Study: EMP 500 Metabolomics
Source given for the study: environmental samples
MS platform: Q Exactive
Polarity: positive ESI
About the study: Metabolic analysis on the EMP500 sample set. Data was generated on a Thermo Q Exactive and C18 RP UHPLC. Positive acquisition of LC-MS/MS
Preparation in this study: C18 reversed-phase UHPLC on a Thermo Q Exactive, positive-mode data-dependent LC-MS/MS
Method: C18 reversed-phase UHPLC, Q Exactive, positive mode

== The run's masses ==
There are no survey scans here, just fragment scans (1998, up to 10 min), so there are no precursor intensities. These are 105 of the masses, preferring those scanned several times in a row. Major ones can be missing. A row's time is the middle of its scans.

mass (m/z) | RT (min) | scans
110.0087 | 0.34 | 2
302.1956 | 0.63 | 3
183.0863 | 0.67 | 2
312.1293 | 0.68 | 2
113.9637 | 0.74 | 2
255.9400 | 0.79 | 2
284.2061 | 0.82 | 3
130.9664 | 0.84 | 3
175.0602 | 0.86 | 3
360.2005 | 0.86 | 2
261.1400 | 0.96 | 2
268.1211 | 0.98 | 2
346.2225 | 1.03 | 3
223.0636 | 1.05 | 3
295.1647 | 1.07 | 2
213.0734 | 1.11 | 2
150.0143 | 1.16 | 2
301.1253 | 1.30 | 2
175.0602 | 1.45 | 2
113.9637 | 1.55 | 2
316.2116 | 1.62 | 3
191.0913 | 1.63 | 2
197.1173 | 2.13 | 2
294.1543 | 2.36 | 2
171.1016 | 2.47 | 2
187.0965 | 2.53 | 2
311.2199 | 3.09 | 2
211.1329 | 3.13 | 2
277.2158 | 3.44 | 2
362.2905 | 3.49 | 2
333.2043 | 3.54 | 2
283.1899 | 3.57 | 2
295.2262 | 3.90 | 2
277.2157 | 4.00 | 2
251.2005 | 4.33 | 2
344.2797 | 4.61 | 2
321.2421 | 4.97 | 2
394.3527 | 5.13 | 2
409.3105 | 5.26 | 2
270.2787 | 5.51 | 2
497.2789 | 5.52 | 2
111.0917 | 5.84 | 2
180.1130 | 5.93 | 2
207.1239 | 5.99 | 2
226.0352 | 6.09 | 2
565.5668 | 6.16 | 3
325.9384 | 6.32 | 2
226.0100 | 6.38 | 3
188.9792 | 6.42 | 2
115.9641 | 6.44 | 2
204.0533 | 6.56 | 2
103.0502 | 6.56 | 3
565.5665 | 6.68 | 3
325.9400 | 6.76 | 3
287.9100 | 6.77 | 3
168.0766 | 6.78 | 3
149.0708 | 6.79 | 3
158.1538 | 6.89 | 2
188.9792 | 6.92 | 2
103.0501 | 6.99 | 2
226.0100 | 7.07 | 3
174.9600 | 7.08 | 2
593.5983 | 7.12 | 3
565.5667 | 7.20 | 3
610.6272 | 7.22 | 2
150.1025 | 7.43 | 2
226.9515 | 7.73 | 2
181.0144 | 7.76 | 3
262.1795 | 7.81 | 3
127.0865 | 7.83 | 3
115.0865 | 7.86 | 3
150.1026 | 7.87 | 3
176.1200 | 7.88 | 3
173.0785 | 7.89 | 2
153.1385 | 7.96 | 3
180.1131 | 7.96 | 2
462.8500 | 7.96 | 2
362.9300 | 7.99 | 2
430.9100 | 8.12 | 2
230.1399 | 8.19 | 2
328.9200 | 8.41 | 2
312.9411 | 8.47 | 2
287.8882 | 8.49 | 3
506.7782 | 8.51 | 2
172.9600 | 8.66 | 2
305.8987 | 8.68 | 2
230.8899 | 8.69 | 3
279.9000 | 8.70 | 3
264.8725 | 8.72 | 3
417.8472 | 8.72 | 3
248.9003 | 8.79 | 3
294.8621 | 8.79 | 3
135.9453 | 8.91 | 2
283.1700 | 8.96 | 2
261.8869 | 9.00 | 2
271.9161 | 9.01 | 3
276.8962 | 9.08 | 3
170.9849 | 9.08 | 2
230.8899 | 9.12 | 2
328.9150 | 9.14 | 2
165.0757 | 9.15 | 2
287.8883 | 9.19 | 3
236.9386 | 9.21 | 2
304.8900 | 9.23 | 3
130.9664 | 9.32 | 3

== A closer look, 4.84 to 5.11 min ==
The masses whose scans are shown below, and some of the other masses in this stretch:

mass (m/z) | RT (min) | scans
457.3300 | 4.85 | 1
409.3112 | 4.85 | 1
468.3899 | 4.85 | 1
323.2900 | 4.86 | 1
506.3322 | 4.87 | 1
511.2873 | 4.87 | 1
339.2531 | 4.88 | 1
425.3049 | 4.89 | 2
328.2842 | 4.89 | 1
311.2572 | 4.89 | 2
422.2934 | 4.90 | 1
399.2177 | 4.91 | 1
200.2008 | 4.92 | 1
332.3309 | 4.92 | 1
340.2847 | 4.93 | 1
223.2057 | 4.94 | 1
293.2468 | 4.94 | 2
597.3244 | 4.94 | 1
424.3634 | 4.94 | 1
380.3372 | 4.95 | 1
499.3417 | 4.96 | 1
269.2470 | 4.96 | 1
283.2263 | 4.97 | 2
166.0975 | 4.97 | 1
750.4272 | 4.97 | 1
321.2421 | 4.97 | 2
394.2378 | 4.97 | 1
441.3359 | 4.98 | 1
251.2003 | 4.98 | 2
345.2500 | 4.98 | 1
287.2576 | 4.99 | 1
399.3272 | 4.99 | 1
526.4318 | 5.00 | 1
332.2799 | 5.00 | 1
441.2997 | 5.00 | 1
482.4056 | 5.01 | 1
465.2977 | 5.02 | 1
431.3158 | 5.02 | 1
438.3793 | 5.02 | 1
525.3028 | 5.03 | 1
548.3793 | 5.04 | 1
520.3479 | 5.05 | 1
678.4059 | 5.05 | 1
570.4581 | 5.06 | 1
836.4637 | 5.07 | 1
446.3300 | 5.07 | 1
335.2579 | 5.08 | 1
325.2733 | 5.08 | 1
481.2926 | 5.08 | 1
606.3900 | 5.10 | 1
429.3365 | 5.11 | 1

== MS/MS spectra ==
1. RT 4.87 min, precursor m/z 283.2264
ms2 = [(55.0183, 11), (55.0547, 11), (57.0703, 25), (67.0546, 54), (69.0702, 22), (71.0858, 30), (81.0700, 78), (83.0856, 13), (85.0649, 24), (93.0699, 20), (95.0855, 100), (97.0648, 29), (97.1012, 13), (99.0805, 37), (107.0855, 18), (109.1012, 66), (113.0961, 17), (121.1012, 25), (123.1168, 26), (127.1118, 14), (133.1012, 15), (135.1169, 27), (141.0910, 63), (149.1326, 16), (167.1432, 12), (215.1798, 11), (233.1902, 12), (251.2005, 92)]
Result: Tentatively the lipid FA 16:2;O methyl ester (C17H30O3, [M+H]+).
Annotated peaks: 251.2005: C16H27O2+ loss of CH4O; 233.1902: C16H25O+; 215.1798: C16H23+; 167.1432: C11H19O+; 149.1326: C11H17+; 141.0910: C8H13O2+; 135.1169: C10H15+; 133.1012: C10H13+; 127.1118: C8H15O+; 123.1168: C9H15+; 121.1012: C9H13+; 113.0961: C7H13O+; 109.1012: C8H13+; 107.0855: C8H11+; 99.0805: C6H11O+; 97.1012: C7H13+; 97.0648: C6H9O+; 95.0855: C7H11+; 93.0699: C7H9+; 85.0649: C5H9O+; 83.0856: C6H11+; 81.0700: C6H9+; 71.0858: C5H11+; 69.0702: C5H9+; 67.0546: C5H7+; 57.0703: C4H9+; 55.0547: C4H7+; 55.0183: C3H3O+

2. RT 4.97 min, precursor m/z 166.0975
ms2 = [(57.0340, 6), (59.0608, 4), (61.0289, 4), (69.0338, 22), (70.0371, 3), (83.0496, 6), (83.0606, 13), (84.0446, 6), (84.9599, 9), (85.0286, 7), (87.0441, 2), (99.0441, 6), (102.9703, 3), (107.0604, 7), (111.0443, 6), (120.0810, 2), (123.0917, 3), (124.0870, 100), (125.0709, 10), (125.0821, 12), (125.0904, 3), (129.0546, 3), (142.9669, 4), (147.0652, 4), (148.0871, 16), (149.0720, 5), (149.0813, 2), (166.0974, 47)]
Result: Ion C8H12N3O+, likely [M+H]+ of C8H11N3O; structure open.
Structure candidates for C8H11N3O [M+H]+, most likely first: CC(=O)Nc1cc(C)cc(N)n1 (in silico) 5%; CC(=O)Nc1ccc(C)c(N)n1 (in silico) 4%; CC(=O)Nc1nc(N)ccc1C (in silico) 3%; other 88%
Annotated peaks: 166.0974: C8H12N3O+ (precursor); 149.0720: C8H9N2O+ loss of NH3; 148.0871: C8H10N3+ loss of H2O; 125.0709: C6H9N2O+ loss of C2H3N; 124.0870: C6H10N3+ loss of C2H2O; 107.0604: C6H7N2+ loss of C2H5NO; 84.0446: C4H6NO+ loss of C4H6N2; 83.0606: C4H7N2+ loss of C4H5NO; 83.0496: C5H7O+ loss of C3H5N3; 69.0338: C4H5O+ loss of C4H7N3; 59.0608: C2H7N2+; 57.0340: C3H5O+

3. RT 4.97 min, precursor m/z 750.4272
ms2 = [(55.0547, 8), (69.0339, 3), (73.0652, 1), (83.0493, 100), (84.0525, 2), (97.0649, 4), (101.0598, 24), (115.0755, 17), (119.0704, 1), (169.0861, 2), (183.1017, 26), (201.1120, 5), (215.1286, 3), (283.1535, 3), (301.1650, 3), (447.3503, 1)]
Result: Ion C36H64NO15+, likely [M+NH4]+ of C36H60O15; structure open. Class: Carboxylic acids and derivatives. This ion alone may not settle the call.
Annotated peaks: 201.1120: C10H17O4+; 183.1017: C10H15O3+; 115.0755: C6H11O2+; 101.0598: C5H9O2+; 83.0493: C5H7O+; 55.0547: C4H7+

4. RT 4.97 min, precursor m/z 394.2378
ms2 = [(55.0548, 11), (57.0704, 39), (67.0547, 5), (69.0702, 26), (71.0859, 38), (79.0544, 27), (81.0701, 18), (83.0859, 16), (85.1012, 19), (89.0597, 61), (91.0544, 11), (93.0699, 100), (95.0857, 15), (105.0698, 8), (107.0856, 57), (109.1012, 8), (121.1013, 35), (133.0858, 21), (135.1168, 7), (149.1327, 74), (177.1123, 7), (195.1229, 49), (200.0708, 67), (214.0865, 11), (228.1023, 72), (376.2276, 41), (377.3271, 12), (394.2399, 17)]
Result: Best ion formula, uncertain: C25H32NO3+.
Annotated peaks: 394.2399: C25H32NO3+ (precursor); 376.2276: C25H30NO2+ loss of H2O; 228.1023: C14H14NO2+; 214.0865: C13H12NO2+; 200.0708: C12H10NO2+; 149.1327: C11H17+; 135.1168: C10H15+; 121.1013: C9H13+; 109.1012: C8H13+; 107.0856: C8H11+; 105.0698: C8H9+; 95.0857: C7H11+; 93.0699: C7H9+; 91.0544: C7H7+; 85.1012: C6H13+; 83.0859: C6H11+; 81.0701: C6H9+; 79.0544: C6H7+; 71.0859: C5H11+; 69.0702: C5H9+; 67.0547: C5H7+; 57.0704: C4H9+; 55.0548: C4H7+

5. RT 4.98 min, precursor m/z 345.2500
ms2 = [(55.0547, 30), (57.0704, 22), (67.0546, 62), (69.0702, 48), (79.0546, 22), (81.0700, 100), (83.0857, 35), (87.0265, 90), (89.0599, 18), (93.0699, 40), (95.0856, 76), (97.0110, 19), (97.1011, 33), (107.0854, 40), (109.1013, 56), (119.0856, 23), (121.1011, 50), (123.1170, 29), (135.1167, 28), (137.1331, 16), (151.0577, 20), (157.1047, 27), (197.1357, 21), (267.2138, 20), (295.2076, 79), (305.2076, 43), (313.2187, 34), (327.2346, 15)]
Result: Low-mass fragments fit 137.1331 C10H17+, 135.1167 C10H15+, 123.1170 C9H15+, 121.1011 C9H13+, 119.0856 C9H11+, 109.1013 C8H13+, 107.0854 C8H11+, 97.1011 C7H13+, 95.0856 C7H11+, 93.0699 C7H9+, 89.0599 C4H9O2+, 83.0857 C6H11+, 81.0700 C6H9+, 79.0546 C6H7+, 69.0702 C5H9+, 67.0546 C5H7+, 57.0704 C4H9+, 55.0547 C4H7+. Commonly read as 89.0599 (polyethylene glycol unit), though other structures fit.

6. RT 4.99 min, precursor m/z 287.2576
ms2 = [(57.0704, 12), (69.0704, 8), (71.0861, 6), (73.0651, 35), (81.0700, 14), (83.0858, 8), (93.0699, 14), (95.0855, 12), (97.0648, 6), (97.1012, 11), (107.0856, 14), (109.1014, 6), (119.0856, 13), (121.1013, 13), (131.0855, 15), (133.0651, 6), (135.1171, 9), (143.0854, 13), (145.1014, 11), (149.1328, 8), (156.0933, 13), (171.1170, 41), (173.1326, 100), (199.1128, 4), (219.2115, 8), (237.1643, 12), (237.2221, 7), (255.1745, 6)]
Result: Composition C17H35O3+; not identified further. This ion alone may not settle the call.

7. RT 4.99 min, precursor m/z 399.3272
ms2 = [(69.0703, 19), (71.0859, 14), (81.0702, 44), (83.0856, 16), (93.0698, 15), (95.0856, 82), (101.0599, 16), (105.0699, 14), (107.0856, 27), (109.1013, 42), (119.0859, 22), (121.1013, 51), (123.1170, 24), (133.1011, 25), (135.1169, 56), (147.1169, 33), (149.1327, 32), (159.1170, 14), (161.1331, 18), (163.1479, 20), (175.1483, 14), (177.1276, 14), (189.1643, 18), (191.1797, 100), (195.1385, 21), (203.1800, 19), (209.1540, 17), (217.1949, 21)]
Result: Composition C27H43O2+; not identified further. Class: Steroids and steroid derivatives.
Structure candidates for C27H44O3 [M+H-H2O]+, most likely first: 3-Epicabraleahydroxylactone, CC1(C2CCC3(C)C2CCC2C4(C)CCC(O)C(C)(C)C4CCC23C)CCC(=O)O1 19%; other 81%
Annotated peaks: 217.1949: C16H25+; 209.1540: C13H21O2+; 203.1800: C15H23+; 195.1385: C12H19O2+; 191.1797: C14H23+; 189.1643: C14H21+; 177.1276: C12H17O+; 175.1483: C13H19+; 163.1479: C12H19+; 161.1331: C12H17+; 159.1170: C12H15+; 149.1327: C11H17+; 147.1169: C11H15+; 135.1169: C10H15+; 133.1011: C10H13+; 123.1170: C9H15+; 121.1013: C9H13+; 119.0859: C9H11+; 109.1013: C8H13+; 107.0856: C8H11+; 105.0699: C8H9+; 101.0599: C5H9O2+; 95.0856: C7H11+; 93.0698: C7H9+; 83.0856: C6H11+; 81.0702: C6H9+; 71.0859: C5H11+; 69.0703: C5H9+

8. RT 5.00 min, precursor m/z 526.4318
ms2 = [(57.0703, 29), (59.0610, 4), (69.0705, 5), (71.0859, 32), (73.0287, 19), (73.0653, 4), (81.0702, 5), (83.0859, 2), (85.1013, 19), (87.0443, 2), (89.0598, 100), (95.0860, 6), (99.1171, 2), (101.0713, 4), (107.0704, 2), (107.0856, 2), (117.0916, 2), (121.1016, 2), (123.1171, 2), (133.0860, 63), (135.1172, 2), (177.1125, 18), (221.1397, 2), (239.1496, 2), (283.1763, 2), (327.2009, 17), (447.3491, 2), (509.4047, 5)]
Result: Tentatively CCCCCCCCCCCCCOCCOCCOCCOCCOCCOCCOCCO or a related isomer (C27H56O8, [M+NH4]+). Class: Organooxygen compounds.
Annotated peaks: 509.4047: C27H57O8+ loss of NH3; 327.2009: C14H31O8+; 95.0860: C7H11+; 85.1013: C6H13+; 81.0702: C6H9+; 73.0653: C4H9O+; 73.0287: C3H5O2+; 71.0859: C5H11+; 69.0705: C5H9+; 57.0703: C4H9+

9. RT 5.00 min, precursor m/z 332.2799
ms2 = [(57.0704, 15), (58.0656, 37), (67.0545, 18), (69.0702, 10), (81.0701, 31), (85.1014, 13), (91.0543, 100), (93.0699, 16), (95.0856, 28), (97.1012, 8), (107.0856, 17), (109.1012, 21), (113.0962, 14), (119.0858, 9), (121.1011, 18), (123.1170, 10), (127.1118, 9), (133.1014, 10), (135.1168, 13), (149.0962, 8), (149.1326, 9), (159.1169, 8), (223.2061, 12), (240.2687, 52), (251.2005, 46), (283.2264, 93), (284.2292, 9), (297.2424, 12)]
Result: Composition C18H38NO4+; not identified further.
Annotated peaks: 297.2424: C18H33O3+ loss of H2O + NH3; 283.2264: C17H31O3+; 251.2005: C16H27O2+; 240.2687: C16H34N+ loss of C2H4O4; 223.2061: C15H27O+; 159.1169: C12H15+; 149.1326: C11H17+; 149.0962: C10H13O+; 135.1168: C10H15+; 133.1014: C10H13+; 127.1118: C8H15O+; 123.1170: C9H15+; 121.1011: C9H13+; 119.0858: C9H11+; 113.0962: C7H13O+; 109.1012: C8H13+; 107.0856: C8H11+; 97.1012: C7H13+; 95.0856: C7H11+; 93.0699: C7H9+; 91.0543: C7H7+; 85.1014: C6H13+; 81.0701: C6H9+; 69.0702: C5H9+; 67.0545: C5H7+; 57.0704: C4H9+

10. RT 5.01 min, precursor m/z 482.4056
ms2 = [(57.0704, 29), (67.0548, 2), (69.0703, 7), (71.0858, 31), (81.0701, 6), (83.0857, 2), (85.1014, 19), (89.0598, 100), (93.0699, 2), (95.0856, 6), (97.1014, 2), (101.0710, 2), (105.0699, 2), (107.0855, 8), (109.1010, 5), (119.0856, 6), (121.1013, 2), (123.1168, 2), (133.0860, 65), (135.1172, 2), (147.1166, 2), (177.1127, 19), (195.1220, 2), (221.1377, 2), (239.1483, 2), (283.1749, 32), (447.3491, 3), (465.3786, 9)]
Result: Ion C25H56NO7+, likely [M+NH4]+ of C25H52O7; structure open. Class: Organooxygen compounds.
Annotated peaks: 465.3786: C25H53O7+ loss of NH3; 283.1749: C12H27O7+; 119.0856: C9H11+; 109.1010: C8H13+; 107.0855: C8H11+; 95.0856: C7H11+; 85.1014: C6H13+; 81.0701: C6H9+; 71.0858: C5H11+; 69.0703: C5H9+; 57.0704: C4H9+

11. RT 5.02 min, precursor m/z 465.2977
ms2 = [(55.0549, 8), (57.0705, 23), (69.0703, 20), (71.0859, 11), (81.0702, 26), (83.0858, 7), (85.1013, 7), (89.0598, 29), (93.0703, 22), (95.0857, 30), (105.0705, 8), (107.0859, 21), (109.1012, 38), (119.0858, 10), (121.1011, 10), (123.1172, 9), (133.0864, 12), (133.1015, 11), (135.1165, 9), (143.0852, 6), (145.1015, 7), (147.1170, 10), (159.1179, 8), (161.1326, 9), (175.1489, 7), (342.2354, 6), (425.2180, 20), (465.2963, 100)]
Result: Best ion formula, uncertain: C28H42NaO4+. This ion alone may not settle the call.
Annotated peaks: 465.2963: C28H42NaO4+ (precursor); 342.2354: C26H30+•; 175.1489: C13H19+; 161.1326: C12H17+; 159.1179: C12H15+; 147.1170: C11H15+; 145.1015: C11H13+; 143.0852: C11H11+; 135.1165: C10H15+; 133.1015: C10H13+; 123.1172: C9H15+; 121.1011: C9H13+; 119.0858: C9H11+; 109.1012: C8H13+; 107.0859: C8H11+; 105.0705: C8H9+; 95.0857: C7H11+; 93.0703: C7H9+; 85.1013: C6H13+; 83.0858: C6H11+; 81.0702: C6H9+; 71.0859: C5H11+; 69.0703: C5H9+; 57.0705: C4H9+; 55.0549: C4H7+

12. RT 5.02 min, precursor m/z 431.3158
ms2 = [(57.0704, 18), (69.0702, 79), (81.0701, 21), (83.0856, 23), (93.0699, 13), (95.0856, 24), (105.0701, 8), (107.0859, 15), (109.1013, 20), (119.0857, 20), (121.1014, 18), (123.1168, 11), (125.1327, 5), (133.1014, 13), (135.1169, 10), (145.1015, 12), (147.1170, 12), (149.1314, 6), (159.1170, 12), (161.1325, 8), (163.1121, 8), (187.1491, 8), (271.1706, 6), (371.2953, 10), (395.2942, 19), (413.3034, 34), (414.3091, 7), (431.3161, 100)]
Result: Level 3: related to the [M+H]+ ion of Ergosterol peroxide, CC(C)C(C)C=CC(C)C1CCC2C1(C)CCC1C23C=CC2(CC(O)CCC12C)OO3, with +O -CH2 (+1.9793 Da). 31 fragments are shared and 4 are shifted. Ion C27H43O4+, neutral C27H42O4. The formula is firmer than the structure.
Annotated peaks: 431.3161: C27H43O4+ (precursor); 413.3034: C27H41O3+ loss of H2O; 395.2942: C27H39O2+ loss of 2 H2O; 271.1706: C18H23O2+; 187.1491: C14H19+; 163.1121: C11H15O+; 161.1325: C12H17+; 159.1170: C12H15+; 147.1170: C11H15+; 145.1015: C11H13+; 135.1169: C10H15+; 133.1014: C10H13+; 123.1168: C9H15+; 121.1014: C9H13+; 119.0857: C9H11+; 109.1013: C8H13+; 107.0859: C8H11+; 105.0701: C8H9+; 95.0856: C7H11+; 93.0699: C7H9+; 83.0856: C6H11+; 81.0701: C6H9+; 69.0702: C5H9+; 57.0704: C4H9+

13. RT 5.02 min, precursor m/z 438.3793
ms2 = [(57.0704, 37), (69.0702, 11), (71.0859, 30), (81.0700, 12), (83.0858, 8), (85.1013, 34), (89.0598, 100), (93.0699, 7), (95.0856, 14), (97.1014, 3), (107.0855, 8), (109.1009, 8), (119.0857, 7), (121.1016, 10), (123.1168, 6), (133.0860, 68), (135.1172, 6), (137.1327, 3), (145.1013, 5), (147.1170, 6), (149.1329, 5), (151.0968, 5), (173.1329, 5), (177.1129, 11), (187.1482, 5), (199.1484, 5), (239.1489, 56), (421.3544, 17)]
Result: Ion C23H52NO6+, likely [M+NH4]+ of C23H48O6; structure open. Class: Organooxygen compounds.
Annotated peaks: 421.3544: C23H49O6+ loss of NH3; 239.1489: C10H23O6+; 199.1484: C15H19+; 187.1482: C14H19+; 173.1329: C13H17+; 151.0968: C6H15O4+; 149.1329: C11H17+; 147.1170: C11H15+; 145.1013: C11H13+; 135.1172: C10H15+; 123.1168: C9H15+; 121.1016: C9H13+; 119.0857: C9H11+; 109.1009: C8H13+; 107.0855: C8H11+; 95.0856: C7H11+; 93.0699: C7H9+; 85.1013: C6H13+; 83.0858: C6H11+; 81.0700: C6H9+; 71.0859: C5H11+; 69.0702: C5H9+; 57.0704: C4H9+

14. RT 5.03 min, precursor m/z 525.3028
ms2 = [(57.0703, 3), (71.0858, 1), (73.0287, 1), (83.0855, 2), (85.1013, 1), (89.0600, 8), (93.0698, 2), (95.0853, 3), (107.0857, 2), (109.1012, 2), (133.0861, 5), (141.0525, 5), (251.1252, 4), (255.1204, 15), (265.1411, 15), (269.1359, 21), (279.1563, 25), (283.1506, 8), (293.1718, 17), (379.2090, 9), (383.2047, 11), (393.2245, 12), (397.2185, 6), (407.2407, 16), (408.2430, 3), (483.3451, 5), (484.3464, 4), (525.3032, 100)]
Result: Ion C26H46NaO9+, likely [M+Na]+ of C26H46O9; structure open. This ion alone may not settle the call.
Annotated peaks: 525.3032: C26H46NaO9+ (precursor); 407.2407: C21H36NaO6+; 397.2185: C19H34NaO7+; 393.2245: C20H34NaO6+; 379.2090: C19H32NaO6+; 293.1718: C15H26NaO4+; 283.1506: C13H24NaO5+; 279.1563: C14H24NaO4+; 269.1359: C12H22NaO5+; 265.1411: C13H22NaO4+; 255.1204: C11H20NaO5+; 251.1252: C12H20NaO4+; 141.0525: C5H10NaO3+; 133.0861: C6H13O3+; 109.1012: C8H13+; 107.0857: C8H11+; 95.0853: C7H11+; 93.0698: C7H9+; 89.0600: C4H9O2+; 85.1013: C6H13+; 83.0855: C6H11+; 73.0287: C3H5O2+; 71.0858: C5H11+; 57.0703: C4H9+

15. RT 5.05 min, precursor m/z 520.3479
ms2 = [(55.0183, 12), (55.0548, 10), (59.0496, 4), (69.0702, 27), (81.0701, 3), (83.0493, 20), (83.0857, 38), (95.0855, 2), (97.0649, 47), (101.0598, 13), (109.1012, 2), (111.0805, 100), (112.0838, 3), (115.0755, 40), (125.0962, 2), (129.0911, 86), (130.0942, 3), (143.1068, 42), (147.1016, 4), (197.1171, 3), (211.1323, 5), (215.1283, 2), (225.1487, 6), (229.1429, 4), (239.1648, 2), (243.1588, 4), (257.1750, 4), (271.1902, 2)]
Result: Elutes with scan 14, and together they fit one molecule, C26H46O9, as [M+Na]+ there and [M+NH4]+ here. That would make the ion C26H50NO9+.
Annotated peaks: 257.1750: C14H25O4+; 243.1588: C13H23O4+; 229.1429: C12H21O4+; 225.1487: C13H21O3+; 211.1323: C12H19O3+; 143.1068: C8H15O2+; 129.0911: C7H13O2+; 115.0755: C6H11O2+; 111.0805: C7H11O+; 101.0598: C5H9O2+; 97.0649: C6H9O+; 83.0857: C6H11+; 83.0493: C5H7O+; 69.0702: C5H9+; 59.0496: C3H7O+; 55.0548: C4H7+; 55.0183: C3H3O+

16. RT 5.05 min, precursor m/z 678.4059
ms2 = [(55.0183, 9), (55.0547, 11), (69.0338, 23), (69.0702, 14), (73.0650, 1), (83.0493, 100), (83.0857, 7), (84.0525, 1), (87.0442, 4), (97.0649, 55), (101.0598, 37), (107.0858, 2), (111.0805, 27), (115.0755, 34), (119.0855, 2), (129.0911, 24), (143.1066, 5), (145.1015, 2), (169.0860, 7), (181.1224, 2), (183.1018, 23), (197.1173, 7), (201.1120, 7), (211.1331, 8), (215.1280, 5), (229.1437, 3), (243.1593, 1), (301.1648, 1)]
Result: Ion C33H60NO13+, likely [M+NH4]+ of C33H56O13; structure open.
Annotated peaks: 215.1280: C11H19O4+; 211.1331: C12H19O3+; 201.1120: C10H17O4+; 197.1173: C11H17O3+; 183.1018: C10H15O3+; 169.0860: C9H13O3+; 143.1066: C8H15O2+; 129.0911: C7H13O2+; 115.0755: C6H11O2+; 111.0805: C7H11O+; 101.0598: C5H9O2+; 97.0649: C6H9O+; 87.0442: C4H7O2+; 83.0857: C6H11+; 83.0493: C5H7O+; 69.0702: C5H9+; 69.0338: C4H5O+; 55.0547: C4H7+; 55.0183: C3H3O+

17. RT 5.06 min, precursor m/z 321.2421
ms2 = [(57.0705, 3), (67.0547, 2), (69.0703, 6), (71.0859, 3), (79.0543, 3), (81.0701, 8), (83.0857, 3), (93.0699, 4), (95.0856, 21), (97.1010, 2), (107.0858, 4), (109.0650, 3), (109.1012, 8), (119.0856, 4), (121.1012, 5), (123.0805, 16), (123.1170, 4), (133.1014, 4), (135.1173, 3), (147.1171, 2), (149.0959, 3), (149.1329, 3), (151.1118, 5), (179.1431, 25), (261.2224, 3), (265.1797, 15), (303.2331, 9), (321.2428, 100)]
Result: Tentatively the lipid FA 20:4;O (C20H32O3, [M+H]+).
Annotated peaks: 321.2428: C20H33O3+ (precursor); 303.2331: C20H31O2+ loss of H2O; 265.1797: C16H25O3+ loss of C4H8; 261.2224: C18H29O+ loss of C2H4O2; 179.1431: C12H19O+; 151.1118: C10H15O+; 149.1329: C11H17+; 149.0959: C10H13O+; 147.1171: C11H15+; 135.1173: C10H15+; 133.1014: C10H13+; 123.1170: C9H15+; 123.0805: C8H11O+; 121.1012: C9H13+; 119.0856: C9H11+; 109.1012: C8H13+; 109.0650: C7H9O+; 107.0858: C8H11+; 97.1010: C7H13+; 95.0856: C7H11+; 93.0699: C7H9+; 83.0857: C6H11+; 81.0701: C6H9+; 79.0543: C6H7+; 71.0859: C5H11+; 69.0703: C5H9+; 67.0547: C5H7+; 57.0705: C4H9+

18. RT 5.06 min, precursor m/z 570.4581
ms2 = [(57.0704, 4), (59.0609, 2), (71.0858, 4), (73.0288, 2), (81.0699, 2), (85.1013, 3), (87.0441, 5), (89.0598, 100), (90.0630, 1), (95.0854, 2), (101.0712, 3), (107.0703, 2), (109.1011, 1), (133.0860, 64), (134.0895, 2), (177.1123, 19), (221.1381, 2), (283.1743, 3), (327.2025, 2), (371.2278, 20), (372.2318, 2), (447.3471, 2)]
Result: Ion C29H64NO9+, likely [M+NH4]+ of C29H60O9; structure open. Class: Organooxygen compounds.
Structure candidates for C29H60O9 [M+NH4]+, most likely first: CCCCCCCCCCCC(C)OCCOCCOCCOCCOCCOCCOCCOCCO 26%; CCCCCCCCCCCCCOCCOCCOCCOCCOCCOCCOCCOCCO 14%; CCCCCCCCCCC(CC)OCCOCCOCCOCCOCCOCCOCCOCCO (in silico) 4%; CCCCCCC(CCCCCC)OCCOCCOCCOCCOCCOCCOCCOCCO (in silico) 3%; other 53%
Annotated peaks: 371.2278: C16H35O9+; 177.1123: C8H17O4+; 133.0860: C6H13O3+; 89.0598: C4H9O2+; 87.0441: C4H7O2+; 71.0858: C5H11+; 57.0704: C4H9+

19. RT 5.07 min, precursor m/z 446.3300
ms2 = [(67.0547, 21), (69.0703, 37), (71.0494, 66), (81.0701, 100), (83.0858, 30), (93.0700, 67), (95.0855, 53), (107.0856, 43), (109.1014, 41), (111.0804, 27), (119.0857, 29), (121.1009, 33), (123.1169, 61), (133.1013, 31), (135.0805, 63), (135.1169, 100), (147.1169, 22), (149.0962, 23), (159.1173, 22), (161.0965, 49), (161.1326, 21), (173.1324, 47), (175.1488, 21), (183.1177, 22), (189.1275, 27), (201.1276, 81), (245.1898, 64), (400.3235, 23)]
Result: Best formula C24H47NO4S as [M+H]+; not identified further.
Annotated peaks: 400.3235: C23H46NO2S+ loss of CH2O2; 245.1898: C17H25O+; 201.1276: C14H17O+; 189.1275: C13H17O+; 183.1177: C14H15+; 175.1488: C13H19+; 173.1324: C13H17+; 161.1326: C12H17+; 161.0965: C11H13O+; 159.1173: C12H15+; 149.0962: C10H13O+; 147.1169: C11H15+; 135.1169: C10H15+; 135.0805: C9H11O+; 133.1013: C10H13+; 123.1169: C9H15+; 121.1009: C9H13+; 119.0857: C9H11+; 111.0804: C7H11O+; 109.1014: C8H13+; 107.0856: C8H11+; 95.0855: C7H11+; 93.0700: C7H9+; 83.0858: C6H11+; 81.0701: C6H9+; 71.0494: C4H7O+; 69.0703: C5H9+; 67.0547: C5H7+

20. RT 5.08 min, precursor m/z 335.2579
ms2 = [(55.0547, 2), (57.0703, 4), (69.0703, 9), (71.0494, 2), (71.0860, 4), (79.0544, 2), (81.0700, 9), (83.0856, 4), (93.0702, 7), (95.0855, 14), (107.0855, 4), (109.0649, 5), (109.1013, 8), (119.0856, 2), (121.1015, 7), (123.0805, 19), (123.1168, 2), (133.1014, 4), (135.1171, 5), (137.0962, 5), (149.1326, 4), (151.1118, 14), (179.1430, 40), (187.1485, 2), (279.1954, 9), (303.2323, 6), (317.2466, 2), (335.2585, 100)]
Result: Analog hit: FA 18:4 | [M+H]+ | delta +58.0419 | +C3H6O. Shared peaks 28, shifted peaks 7. Formula C21H34O3, [M+H]+. The formula is firmer than the structure.
Annotated peaks: 335.2585: C21H35O3+ (precursor); 317.2466: C21H33O2+ loss of H2O; 279.1954: C17H27O3+ loss of C4H8; 179.1430: C12H19O+; 151.1118: C10H15O+; 149.1326: C11H17+; 137.0962: C9H13O+; 135.1171: C10H15+; 133.1014: C10H13+; 123.1168: C9H15+; 123.0805: C8H11O+; 121.1015: C9H13+; 119.0856: C9H11+; 109.1013: C8H13+; 109.0649: C7H9O+; 107.0855: C8H11+; 95.0855: C7H11+; 93.0702: C7H9+; 83.0856: C6H11+; 81.0700: C6H9+; 79.0544: C6H7+; 71.0860: C5H11+; 71.0494: C4H7O+; 69.0703: C5H9+; 57.0703: C4H9+; 55.0547: C4H7+

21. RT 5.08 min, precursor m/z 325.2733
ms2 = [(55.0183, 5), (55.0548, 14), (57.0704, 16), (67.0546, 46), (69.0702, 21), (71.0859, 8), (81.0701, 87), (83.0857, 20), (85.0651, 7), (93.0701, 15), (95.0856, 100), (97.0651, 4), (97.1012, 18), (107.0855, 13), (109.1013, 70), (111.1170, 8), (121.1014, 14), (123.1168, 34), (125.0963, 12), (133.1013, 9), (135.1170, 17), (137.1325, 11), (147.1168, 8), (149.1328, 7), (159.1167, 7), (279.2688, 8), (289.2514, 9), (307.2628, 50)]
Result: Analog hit: FA 18:2;O | [M+H]+ | delta +28.0313 | +C2H4. 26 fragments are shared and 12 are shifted. So [M+H]+ of C20H36O3. Most simply C2H4 more (chain two carbons longer, or two methyls), position undetermined. The formula is firmer than the structure.
Annotated peaks: 307.2628: C20H35O2+ loss of H2O; 289.2514: C20H33O+ loss of 2 H2O; 159.1167: C12H15+; 149.1328: C11H17+; 147.1168: C11H15+; 137.1325: C10H17+; 135.1170: C10H15+; 133.1013: C10H13+; 125.0963: C8H13O+; 123.1168: C9H15+; 121.1014: C9H13+; 111.1170: C8H15+; 109.1013: C8H13+; 107.0855: C8H11+; 97.1012: C7H13+; 97.0651: C6H9O+; 95.0856: C7H11+; 93.0701: C7H9+; 85.0651: C5H9O+; 83.0857: C6H11+; 81.0701: C6H9+; 71.0859: C5H11+; 69.0702: C5H9+; 67.0546: C5H7+; 57.0704: C4H9+; 55.0548: C4H7+; 55.0183: C3H3O+

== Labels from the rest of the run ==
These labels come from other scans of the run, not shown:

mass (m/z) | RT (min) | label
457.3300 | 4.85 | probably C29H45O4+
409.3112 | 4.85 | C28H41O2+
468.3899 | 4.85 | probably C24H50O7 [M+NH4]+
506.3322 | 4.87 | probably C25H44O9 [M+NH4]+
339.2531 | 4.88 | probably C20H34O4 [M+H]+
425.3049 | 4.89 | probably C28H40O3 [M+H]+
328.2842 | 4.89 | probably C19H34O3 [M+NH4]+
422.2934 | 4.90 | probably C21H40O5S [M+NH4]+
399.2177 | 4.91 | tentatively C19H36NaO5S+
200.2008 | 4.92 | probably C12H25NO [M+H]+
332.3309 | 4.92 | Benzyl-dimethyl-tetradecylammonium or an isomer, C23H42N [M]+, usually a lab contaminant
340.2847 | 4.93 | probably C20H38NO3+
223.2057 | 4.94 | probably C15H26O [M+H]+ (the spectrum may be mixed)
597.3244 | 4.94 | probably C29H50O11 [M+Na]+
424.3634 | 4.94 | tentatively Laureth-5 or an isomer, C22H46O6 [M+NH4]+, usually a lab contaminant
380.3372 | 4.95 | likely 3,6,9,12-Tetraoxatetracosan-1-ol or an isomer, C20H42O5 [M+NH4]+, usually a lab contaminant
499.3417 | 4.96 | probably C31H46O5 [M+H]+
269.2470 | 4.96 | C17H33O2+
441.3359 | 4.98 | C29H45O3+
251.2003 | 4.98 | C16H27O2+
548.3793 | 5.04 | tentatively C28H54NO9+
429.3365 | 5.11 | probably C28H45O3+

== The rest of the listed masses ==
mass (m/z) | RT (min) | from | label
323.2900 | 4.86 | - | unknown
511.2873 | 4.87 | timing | probably [M+Na]+ of the molecule that gives 506.3322 (C25H44O9)
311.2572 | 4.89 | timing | probably [M+H]+ of the molecule that gives 328.2842 (C19H34O3)
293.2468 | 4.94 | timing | probably [M+H-H2O]+ of the molecule that gives 328.2842 (C19H34O3)
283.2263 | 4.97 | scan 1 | tentatively FA 16:2;O methyl ester, C17H30O3 [M+H]+
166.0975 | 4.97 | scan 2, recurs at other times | probably C8H11N3O [M+H]+ (perhaps background, or a peak's tail)
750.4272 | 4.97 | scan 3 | probably C36H60O15 [M+NH4]+
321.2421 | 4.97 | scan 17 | tentatively FA 20:4;O, C20H32O3 [M+H]+
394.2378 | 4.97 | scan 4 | tentatively C25H32NO3+
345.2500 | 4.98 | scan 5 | unknown
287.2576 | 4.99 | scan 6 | probably C17H35O3+
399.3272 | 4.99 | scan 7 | C27H43O2+
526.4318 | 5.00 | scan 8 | tentatively CCCCCCCCCCCCCOCCOCCOCCOCCOCCOCCOCCO or an isomer, C27H56O8 [M+NH4]+, usually a lab contaminant
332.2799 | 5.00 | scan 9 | C18H38NO4+
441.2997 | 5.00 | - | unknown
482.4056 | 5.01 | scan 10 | probably C25H52O7 [M+NH4]+, in a PEG-type series, so probably a contaminant
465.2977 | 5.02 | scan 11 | tentatively C28H42NaO4+
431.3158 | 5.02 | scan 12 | probably C27H42O4 [M+H]+
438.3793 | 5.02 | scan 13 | probably C23H48O6 [M+NH4]+, in a PEG-type series, so probably a contaminant
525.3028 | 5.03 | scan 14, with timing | probably [M+Na]+ of the molecule that gives 520.3479 (C26H46O9)
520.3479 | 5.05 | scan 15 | probably C26H46O9 [M+NH4]+
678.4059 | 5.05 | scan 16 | probably C33H56O13 [M+NH4]+
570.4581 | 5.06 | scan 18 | probably C29H60O9 [M+NH4]+, in a PEG-type series, so probably a contaminant
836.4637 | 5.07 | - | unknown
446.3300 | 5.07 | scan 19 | probably C24H47NO4S [M+H]+
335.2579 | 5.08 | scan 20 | probably C21H34O3 [M+H]+
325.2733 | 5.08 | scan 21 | probably C20H36O3 [M+H]+
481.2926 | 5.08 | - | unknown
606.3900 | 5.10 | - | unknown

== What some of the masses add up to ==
- At 4.87 min, 2 masses probably come from one molecule, C25H44O9: 506.3322 [M+NH4]+ and 511.2873 [M+Na]+.
- At 4.89 min, 3 masses probably come from one molecule, C19H34O3: 328.2842 [M+NH4]+, 311.2572 [M+H]+ and 293.2468 [M+H-H2O]+.
- At 5.05 min, 2 masses probably come from one molecule, C26H46O9: 520.3479 [M+NH4]+ and 525.3028 [M+Na]+.